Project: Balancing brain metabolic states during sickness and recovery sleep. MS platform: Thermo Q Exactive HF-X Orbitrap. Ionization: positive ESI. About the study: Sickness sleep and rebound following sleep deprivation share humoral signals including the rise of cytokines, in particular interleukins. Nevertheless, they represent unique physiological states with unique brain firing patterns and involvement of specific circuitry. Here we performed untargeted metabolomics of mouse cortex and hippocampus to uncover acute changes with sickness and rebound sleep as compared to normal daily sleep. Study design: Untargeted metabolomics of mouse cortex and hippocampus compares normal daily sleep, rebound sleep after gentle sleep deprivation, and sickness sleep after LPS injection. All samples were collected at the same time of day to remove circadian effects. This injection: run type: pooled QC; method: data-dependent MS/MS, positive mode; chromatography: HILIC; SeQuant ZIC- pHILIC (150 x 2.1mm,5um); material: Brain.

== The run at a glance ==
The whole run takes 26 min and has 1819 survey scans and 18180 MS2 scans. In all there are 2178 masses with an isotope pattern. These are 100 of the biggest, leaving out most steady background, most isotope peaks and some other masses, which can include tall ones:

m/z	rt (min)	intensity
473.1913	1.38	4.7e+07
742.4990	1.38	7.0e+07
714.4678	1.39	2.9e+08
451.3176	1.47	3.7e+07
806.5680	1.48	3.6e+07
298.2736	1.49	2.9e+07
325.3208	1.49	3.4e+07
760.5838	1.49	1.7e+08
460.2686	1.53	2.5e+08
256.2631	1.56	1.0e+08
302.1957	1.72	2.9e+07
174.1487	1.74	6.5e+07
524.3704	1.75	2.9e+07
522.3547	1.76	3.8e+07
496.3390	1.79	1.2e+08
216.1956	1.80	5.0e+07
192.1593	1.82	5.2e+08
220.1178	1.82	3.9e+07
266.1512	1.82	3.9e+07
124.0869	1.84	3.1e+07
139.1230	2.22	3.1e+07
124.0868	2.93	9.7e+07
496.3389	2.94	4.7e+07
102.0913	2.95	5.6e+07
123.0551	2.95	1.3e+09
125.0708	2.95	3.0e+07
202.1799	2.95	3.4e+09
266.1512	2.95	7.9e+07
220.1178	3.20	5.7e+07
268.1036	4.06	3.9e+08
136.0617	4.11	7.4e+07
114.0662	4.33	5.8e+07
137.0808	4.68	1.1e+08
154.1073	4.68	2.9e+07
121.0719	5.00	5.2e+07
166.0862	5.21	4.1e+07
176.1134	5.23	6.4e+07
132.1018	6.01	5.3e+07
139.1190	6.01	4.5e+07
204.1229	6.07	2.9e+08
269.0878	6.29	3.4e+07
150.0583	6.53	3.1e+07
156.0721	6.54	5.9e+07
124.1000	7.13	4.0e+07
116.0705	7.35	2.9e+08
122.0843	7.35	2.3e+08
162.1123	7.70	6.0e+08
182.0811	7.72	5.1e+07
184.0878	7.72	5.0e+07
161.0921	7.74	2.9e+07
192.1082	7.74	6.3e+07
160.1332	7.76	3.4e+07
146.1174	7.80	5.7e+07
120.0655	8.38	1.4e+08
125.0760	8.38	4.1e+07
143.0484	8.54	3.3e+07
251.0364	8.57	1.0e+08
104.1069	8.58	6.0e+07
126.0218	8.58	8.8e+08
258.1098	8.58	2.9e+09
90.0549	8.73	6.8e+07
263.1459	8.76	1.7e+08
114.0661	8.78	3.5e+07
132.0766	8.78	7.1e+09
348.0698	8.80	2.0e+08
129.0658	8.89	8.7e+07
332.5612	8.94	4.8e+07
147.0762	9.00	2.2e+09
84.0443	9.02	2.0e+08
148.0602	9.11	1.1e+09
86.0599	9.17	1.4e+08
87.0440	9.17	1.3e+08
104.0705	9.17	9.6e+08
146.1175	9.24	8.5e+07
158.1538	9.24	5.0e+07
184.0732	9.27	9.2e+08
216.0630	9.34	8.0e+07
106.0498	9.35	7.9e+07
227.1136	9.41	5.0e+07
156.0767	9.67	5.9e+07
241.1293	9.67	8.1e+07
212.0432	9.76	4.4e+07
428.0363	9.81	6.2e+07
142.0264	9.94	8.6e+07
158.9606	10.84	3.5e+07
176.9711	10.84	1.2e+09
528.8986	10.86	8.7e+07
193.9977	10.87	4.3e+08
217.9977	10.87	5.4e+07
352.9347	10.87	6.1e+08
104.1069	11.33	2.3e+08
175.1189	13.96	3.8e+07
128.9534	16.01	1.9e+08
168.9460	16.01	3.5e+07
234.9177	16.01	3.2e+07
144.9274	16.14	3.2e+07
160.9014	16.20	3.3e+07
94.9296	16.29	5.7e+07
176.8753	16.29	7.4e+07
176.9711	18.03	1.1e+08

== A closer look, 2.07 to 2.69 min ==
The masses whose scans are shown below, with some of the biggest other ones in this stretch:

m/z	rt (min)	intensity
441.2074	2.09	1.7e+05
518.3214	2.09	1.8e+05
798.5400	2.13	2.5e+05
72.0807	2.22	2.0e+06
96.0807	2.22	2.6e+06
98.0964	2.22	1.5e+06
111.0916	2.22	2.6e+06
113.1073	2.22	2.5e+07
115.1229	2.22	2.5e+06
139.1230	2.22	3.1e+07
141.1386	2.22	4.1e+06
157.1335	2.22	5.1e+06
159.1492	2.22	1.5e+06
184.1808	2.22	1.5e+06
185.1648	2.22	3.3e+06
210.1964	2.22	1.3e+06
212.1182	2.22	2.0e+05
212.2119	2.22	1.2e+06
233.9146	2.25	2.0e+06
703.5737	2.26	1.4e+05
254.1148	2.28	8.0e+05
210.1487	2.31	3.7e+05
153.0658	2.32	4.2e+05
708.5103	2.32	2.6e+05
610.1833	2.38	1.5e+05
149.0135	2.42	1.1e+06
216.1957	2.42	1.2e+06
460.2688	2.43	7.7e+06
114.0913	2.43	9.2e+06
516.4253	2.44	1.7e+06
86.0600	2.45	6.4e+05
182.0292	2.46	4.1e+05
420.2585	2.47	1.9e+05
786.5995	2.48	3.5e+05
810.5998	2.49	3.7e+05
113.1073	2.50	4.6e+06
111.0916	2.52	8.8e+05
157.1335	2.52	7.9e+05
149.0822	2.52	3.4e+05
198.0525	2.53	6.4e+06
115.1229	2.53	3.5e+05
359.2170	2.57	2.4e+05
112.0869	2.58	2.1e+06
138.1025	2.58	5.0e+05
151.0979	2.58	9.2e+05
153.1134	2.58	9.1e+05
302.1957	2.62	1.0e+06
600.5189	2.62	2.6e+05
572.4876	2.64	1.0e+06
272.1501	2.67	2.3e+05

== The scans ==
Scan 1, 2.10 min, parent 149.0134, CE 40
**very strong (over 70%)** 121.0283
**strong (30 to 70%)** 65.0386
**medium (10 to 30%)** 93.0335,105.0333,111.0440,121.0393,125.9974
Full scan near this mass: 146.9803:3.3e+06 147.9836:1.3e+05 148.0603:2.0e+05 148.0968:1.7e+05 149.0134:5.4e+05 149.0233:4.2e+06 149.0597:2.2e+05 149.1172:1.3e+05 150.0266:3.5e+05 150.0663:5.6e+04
Not annotated. The spectrum may be mixed.

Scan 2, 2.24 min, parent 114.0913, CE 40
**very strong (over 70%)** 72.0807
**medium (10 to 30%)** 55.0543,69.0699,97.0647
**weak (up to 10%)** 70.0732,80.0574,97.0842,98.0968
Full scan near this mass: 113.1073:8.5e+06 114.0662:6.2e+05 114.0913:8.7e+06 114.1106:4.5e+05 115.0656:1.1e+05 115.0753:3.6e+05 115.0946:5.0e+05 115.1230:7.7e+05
Composition C6H12NO+; not identified further. Estimated probability 0.99.
Peak assignments: 97.0647 C6H9O+ (NH3 lost); 72.0807 C4H10N+ (C2H2O lost); 69.0699 C5H9+ (CH3NO lost); 55.0543 C4H7+ (C2H5NO lost)

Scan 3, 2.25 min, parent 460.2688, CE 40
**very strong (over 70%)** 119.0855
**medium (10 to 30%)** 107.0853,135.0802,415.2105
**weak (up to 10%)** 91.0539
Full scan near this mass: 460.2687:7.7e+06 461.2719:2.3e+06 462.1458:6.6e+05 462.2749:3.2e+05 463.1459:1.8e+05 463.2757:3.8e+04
The ion is best explained as C26H38NO6+.
Peak assignments: 415.2105 C24H31O6+ (C2H7N lost); 135.0802 C9H11O+; 119.0855 C9H11+; 107.0853 C8H11+; 91.0539 C7H7+

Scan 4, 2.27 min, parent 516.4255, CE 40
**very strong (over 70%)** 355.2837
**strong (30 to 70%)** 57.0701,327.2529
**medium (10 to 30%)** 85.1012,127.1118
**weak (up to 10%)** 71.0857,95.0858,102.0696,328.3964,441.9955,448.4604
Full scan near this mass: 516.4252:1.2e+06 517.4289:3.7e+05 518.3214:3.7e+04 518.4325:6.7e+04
Composition C29H58NO6+; not identified further. Estimated probability 1.00.
Peak assignments: 355.2837 C21H39O4+; 327.2529 C19H35O4+; 127.1118 C8H15O+; 95.0858 C7H11+; 85.1012 C6H13+; 71.0857 C5H11+; 57.0701 C4H9+

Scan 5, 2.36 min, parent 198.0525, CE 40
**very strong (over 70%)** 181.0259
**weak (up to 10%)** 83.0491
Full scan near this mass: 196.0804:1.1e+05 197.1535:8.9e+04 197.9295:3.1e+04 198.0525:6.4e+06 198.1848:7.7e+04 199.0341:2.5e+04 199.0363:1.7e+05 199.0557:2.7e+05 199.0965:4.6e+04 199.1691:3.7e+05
Composition C5H13NO5P+; not identified further. Estimated probability 0.99.
Peak assignments: 181.0259 C5H10O5P+ (NH3 lost); 83.0491 C5H7O+
Structure candidates for C5H9O5P [M+NH4]+, most likely first: O=P12OCC(CO)(CO1)CO2, p=0.22; not listed, p=0.78

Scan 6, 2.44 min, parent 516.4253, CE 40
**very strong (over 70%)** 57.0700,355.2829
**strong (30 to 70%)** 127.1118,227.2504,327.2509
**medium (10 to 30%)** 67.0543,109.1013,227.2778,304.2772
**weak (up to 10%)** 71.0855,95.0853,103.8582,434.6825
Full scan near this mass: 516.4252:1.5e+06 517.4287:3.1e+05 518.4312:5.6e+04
C29H58NO6+; most likely C29H54O6 as [M+NH4]+. No structure assigned. Estimated probability 0.95.
Peak assignments: 355.2829 C21H39O4+; 127.1118 C8H15O+; 109.1013 C8H13+; 95.0853 C7H11+; 71.0855 C5H11+; 67.0543 C5H7+; 57.0700 C4H9+

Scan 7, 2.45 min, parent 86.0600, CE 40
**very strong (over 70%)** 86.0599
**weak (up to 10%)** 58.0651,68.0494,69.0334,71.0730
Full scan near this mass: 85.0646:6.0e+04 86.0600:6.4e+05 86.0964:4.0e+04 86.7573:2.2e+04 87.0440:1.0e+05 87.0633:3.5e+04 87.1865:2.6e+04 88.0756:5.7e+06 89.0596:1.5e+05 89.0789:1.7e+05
C4H8NO+; most likely C4H7NO as [M+H]+. No structure assigned. Estimated probability 0.95.
Peak assignments: 86.0599 C4H8NO+ precursor; 69.0334 C4H5O+ (NH3 lost); 68.0494 C4H6N+ (H2O lost); 58.0651 C3H8N+ (CO lost)
Structure candidates for C4H7NO [M+H]+, most likely first: 2-Pyrrolidinone, OC1=NCCC1, p=0.10; not listed, p=0.90

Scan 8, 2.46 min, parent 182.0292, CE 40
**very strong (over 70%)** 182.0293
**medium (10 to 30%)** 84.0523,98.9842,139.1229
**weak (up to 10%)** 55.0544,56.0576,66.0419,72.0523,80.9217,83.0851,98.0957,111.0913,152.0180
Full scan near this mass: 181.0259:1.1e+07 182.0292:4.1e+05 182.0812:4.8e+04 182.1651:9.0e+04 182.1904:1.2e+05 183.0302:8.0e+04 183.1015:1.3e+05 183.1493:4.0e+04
Composition C5H10O5P+; not identified further. The selected precursor is its M+1 isotope peak.

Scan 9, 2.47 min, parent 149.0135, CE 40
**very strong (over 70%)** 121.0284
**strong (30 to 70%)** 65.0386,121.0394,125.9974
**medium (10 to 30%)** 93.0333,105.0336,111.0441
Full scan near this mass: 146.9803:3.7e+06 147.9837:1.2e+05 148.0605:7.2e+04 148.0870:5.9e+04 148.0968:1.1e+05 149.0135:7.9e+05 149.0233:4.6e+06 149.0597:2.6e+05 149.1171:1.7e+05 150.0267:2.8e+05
No confident match or formula. The spectrum may be mixed.

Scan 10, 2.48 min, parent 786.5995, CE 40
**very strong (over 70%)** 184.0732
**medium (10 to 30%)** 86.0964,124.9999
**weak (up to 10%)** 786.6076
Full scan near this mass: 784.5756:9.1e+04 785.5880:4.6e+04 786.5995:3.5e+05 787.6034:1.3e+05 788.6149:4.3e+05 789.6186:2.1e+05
PC 36:2, C44H84NO8P, [M+H]+; phosphatidylcholine by its class-specific fragments. Sum composition; the individual chains are not resolved.
Peak assignments: 786.6076 C44H85NO8P+ precursor; 184.0732 C5H15NO4P+; 124.9999 C2H6O4P+; 86.0964 C5H12N+

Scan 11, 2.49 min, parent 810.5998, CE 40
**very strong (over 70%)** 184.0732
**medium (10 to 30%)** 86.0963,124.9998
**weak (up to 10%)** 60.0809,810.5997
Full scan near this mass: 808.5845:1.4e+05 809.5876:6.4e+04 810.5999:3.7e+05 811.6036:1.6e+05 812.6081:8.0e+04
PC 38:4, C46H84NO8P, [M+H]+; phosphatidylcholine by its class-specific fragments.
Peak assignments: 810.5997 C46H85NO8P+ precursor; 184.0732 C5H15NO4P+; 124.9998 C2H6O4P+; 86.0963 C5H12N+; 60.0809 C3H10N+

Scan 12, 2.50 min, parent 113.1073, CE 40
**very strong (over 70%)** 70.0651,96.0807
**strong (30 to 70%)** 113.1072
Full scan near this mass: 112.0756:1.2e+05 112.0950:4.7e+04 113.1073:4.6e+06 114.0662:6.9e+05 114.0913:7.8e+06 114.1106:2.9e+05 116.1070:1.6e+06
Composition C6H13N2+; not identified further. Estimated probability 1.00.
Peak assignments: 113.1072 C6H13N2+ precursor; 96.0807 C6H10N+ (NH3 lost); 70.0651 C4H8N+ (C2H5N lost)

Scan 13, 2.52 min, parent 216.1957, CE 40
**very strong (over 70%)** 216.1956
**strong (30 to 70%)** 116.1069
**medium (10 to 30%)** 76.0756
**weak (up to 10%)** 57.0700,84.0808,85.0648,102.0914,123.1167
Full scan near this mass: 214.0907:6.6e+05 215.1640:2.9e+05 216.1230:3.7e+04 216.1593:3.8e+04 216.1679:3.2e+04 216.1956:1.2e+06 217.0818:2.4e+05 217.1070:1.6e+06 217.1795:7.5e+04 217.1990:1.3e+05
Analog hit: 4-Hydroxy-1-(2-hydroxyethyl)-2,2,6,6-tetramethylpiperidine | CC1(C)CC(O)CC(C)(C)N1CCO | [M+H]+ | delta +14.0157 | +CH2. Likely C12H25NO2, observed as [M+H]+. Likely change: one more CH2 (methylated form or homolog). The formula is firmer than the structure.
Peak assignments: 216.1956 C12H26NO2+ precursor; 123.1167 C9H15+; 116.1069 C6H14NO+; 102.0914 C5H12NO+; 85.0648 C5H9O+; 84.0808 C5H10N+; 76.0756 C3H10NO+; 57.0700 C4H9+

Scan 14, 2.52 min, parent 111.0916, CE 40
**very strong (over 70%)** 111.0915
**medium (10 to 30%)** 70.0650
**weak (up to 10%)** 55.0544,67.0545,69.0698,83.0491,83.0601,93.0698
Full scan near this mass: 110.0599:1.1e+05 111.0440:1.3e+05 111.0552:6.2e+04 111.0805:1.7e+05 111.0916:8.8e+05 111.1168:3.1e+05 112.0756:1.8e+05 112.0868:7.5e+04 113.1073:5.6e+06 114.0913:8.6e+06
Composition C6H11N2+; not identified further. Estimated probability 1.00.
Peak assignments: 111.0915 C6H11N2+ precursor; 83.0601 C4H7N2+ (C2H4 lost); 70.0650 C4H8N+ (C2H3N lost); 69.0698 C5H9+ (CH2N2 lost); 67.0545 C5H7+ (CH4N2 lost); 55.0544 C4H7+ (C2H4N2 lost)

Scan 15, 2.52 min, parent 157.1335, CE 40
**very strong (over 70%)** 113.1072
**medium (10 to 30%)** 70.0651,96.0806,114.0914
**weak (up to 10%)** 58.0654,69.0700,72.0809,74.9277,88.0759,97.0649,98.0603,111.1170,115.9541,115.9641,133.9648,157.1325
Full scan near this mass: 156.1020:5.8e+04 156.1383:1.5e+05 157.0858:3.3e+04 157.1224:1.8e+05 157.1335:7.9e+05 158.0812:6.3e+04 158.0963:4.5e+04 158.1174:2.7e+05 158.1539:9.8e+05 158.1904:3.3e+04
Composition C8H17N2O+; not identified further. Estimated probability 0.95.
Peak assignments: 157.1325 C8H17N2O+ precursor; 114.0914 C6H12NO+ (C2H5N lost); 113.1072 C6H13N2+ (C2H4O lost); 98.0603 C5H8NO+ (C3H9N lost); 97.0649 C6H9O+ (C2H8N2 lost); 96.0806 C6H10N+ (C2H7NO lost); 88.0759 C4H10NO+ (C4H7N lost); 72.0809 C4H10N+ (C4H7NO lost); 70.0651 C4H8N+ (C4H9NO lost); 69.0700 C5H9+ (C3H8N2O lost); 58.0654 C3H8N+ (C5H9NO lost)

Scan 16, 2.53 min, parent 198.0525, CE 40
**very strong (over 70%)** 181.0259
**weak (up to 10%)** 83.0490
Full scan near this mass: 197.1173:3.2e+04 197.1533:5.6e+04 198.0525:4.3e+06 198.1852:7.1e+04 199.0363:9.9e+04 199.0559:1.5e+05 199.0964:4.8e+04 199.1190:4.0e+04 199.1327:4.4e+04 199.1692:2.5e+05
Composition C5H13NO5P+; not identified further. Estimated probability 0.99.
Peak assignments: 181.0259 C5H10O5P+ (NH3 lost); 83.0490 C5H7O+
Structure candidates for C5H9O5P [M+NH4]+, most likely first: O=P12OCC(CO)(CO1)CO2, p=0.22; not listed, p=0.78

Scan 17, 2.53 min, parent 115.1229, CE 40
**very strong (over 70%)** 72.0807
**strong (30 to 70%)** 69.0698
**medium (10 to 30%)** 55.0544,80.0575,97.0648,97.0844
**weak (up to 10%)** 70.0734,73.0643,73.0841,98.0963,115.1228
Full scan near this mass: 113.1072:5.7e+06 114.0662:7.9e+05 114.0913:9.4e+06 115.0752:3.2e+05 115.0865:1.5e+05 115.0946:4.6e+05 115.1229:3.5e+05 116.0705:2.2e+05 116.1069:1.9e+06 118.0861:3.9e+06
C6H15N2+; most likely C6H14N2 as [M+H]+. No structure assigned. Estimated probability 0.72. The spectrum may be mixed.
Peak assignments: 115.1228 C6H15N2+ precursor; 98.0963 C6H12N+ (NH3 lost); 72.0807 C4H10N+ (C2H5N lost); 69.0698 C5H9+ (CH6N2 lost); 55.0544 C4H7+ (C2H8N2 lost)

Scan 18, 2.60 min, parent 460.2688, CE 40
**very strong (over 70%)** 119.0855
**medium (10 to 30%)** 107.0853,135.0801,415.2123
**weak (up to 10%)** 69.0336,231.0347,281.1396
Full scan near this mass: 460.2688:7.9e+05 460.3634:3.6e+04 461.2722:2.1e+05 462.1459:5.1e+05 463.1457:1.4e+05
By mass alone: 135.0801 C9H11O+, 119.0855 C9H11+, 107.0853 C8H11+, 69.0336 C4H5O+.

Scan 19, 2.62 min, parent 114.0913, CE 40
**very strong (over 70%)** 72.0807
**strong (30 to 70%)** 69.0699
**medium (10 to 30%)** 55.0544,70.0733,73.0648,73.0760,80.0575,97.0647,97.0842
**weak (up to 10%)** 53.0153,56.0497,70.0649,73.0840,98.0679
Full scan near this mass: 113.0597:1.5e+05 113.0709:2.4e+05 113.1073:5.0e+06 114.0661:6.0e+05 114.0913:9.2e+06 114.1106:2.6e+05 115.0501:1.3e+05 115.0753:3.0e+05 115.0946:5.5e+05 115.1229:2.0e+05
C6H12NO+; most likely C6H11NO as [M+H]+. No structure assigned. Estimated probability 0.71.
Peak assignments: 97.0647 C6H9O+ (NH3 lost); 73.0648 C4H9O+ (C2H3N lost); 72.0807 C4H10N+ (C2H2O lost); 70.0649 C4H8N+ (C2H4O lost); 69.0699 C5H9+ (CH3NO lost); 56.0497 C3H6N+ (C3H6O lost); 55.0544 C4H7+ (C2H5NO lost)

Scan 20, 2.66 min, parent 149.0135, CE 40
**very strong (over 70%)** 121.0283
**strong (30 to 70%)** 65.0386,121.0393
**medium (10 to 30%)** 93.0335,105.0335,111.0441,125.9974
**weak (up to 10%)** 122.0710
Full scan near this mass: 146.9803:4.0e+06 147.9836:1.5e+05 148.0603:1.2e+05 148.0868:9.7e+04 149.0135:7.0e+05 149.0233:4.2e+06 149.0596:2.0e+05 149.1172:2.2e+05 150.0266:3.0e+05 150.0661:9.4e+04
Unknown. The spectrum may be mixed.

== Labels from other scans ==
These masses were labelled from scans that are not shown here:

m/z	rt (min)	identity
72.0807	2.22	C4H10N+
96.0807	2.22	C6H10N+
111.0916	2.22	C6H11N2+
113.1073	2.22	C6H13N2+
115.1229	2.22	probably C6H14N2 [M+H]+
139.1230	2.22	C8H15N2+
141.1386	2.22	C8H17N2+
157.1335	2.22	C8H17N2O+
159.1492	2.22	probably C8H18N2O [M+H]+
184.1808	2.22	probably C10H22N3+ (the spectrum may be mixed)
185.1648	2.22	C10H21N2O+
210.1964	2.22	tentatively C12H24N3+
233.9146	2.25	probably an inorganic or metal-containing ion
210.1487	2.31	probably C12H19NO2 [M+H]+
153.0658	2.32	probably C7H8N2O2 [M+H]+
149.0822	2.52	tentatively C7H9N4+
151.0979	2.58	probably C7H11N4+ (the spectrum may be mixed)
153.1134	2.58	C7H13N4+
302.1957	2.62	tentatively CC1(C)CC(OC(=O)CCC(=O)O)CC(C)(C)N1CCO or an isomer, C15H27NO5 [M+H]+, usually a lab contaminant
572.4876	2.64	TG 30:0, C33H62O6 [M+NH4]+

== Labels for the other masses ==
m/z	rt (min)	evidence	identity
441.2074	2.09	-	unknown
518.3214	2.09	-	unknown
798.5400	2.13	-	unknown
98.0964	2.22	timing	probably [M+H-NH3]+ of the molecule that gives 115.1229 (C6H14N2)
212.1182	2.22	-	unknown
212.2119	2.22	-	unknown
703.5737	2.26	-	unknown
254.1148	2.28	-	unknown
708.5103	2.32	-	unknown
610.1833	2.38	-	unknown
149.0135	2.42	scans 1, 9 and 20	unknown
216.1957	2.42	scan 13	probably C12H25NO2 [M+H]+
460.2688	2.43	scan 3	C26H38NO6+
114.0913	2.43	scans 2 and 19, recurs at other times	probably C6H11NO [M+H]+ (perhaps background, or a peak's tail)
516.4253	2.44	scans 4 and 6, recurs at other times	probably C29H54O6 [M+NH4]+ (perhaps background, or a peak's tail)
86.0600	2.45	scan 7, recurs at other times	probably C4H7NO [M+H]+ (perhaps background, or a peak's tail)
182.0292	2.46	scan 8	perhaps an isotope peak of C5H10O5P+
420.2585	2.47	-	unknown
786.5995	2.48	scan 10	PC 36:2, C44H84NO8P [M+H]+
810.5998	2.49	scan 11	PC 38:4, C46H84NO8P [M+H]+
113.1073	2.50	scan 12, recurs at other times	C6H13N2+ (perhaps background, or a peak's tail)
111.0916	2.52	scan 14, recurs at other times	C6H11N2+ (perhaps background, or a peak's tail)
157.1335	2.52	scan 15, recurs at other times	C8H17N2O+ (perhaps background, or a peak's tail)
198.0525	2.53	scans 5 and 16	C5H13NO5P+
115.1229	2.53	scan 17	probably C6H14N2 [M+H]+ (the spectrum may be mixed)
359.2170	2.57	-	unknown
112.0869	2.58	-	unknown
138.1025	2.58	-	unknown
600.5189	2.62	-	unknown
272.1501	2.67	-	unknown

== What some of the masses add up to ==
- At 2.22 min, 2 masses probably come from one molecule, C6H14N2: 115.1229 [M+H]+ and 98.0964 [M+H-NH3]+.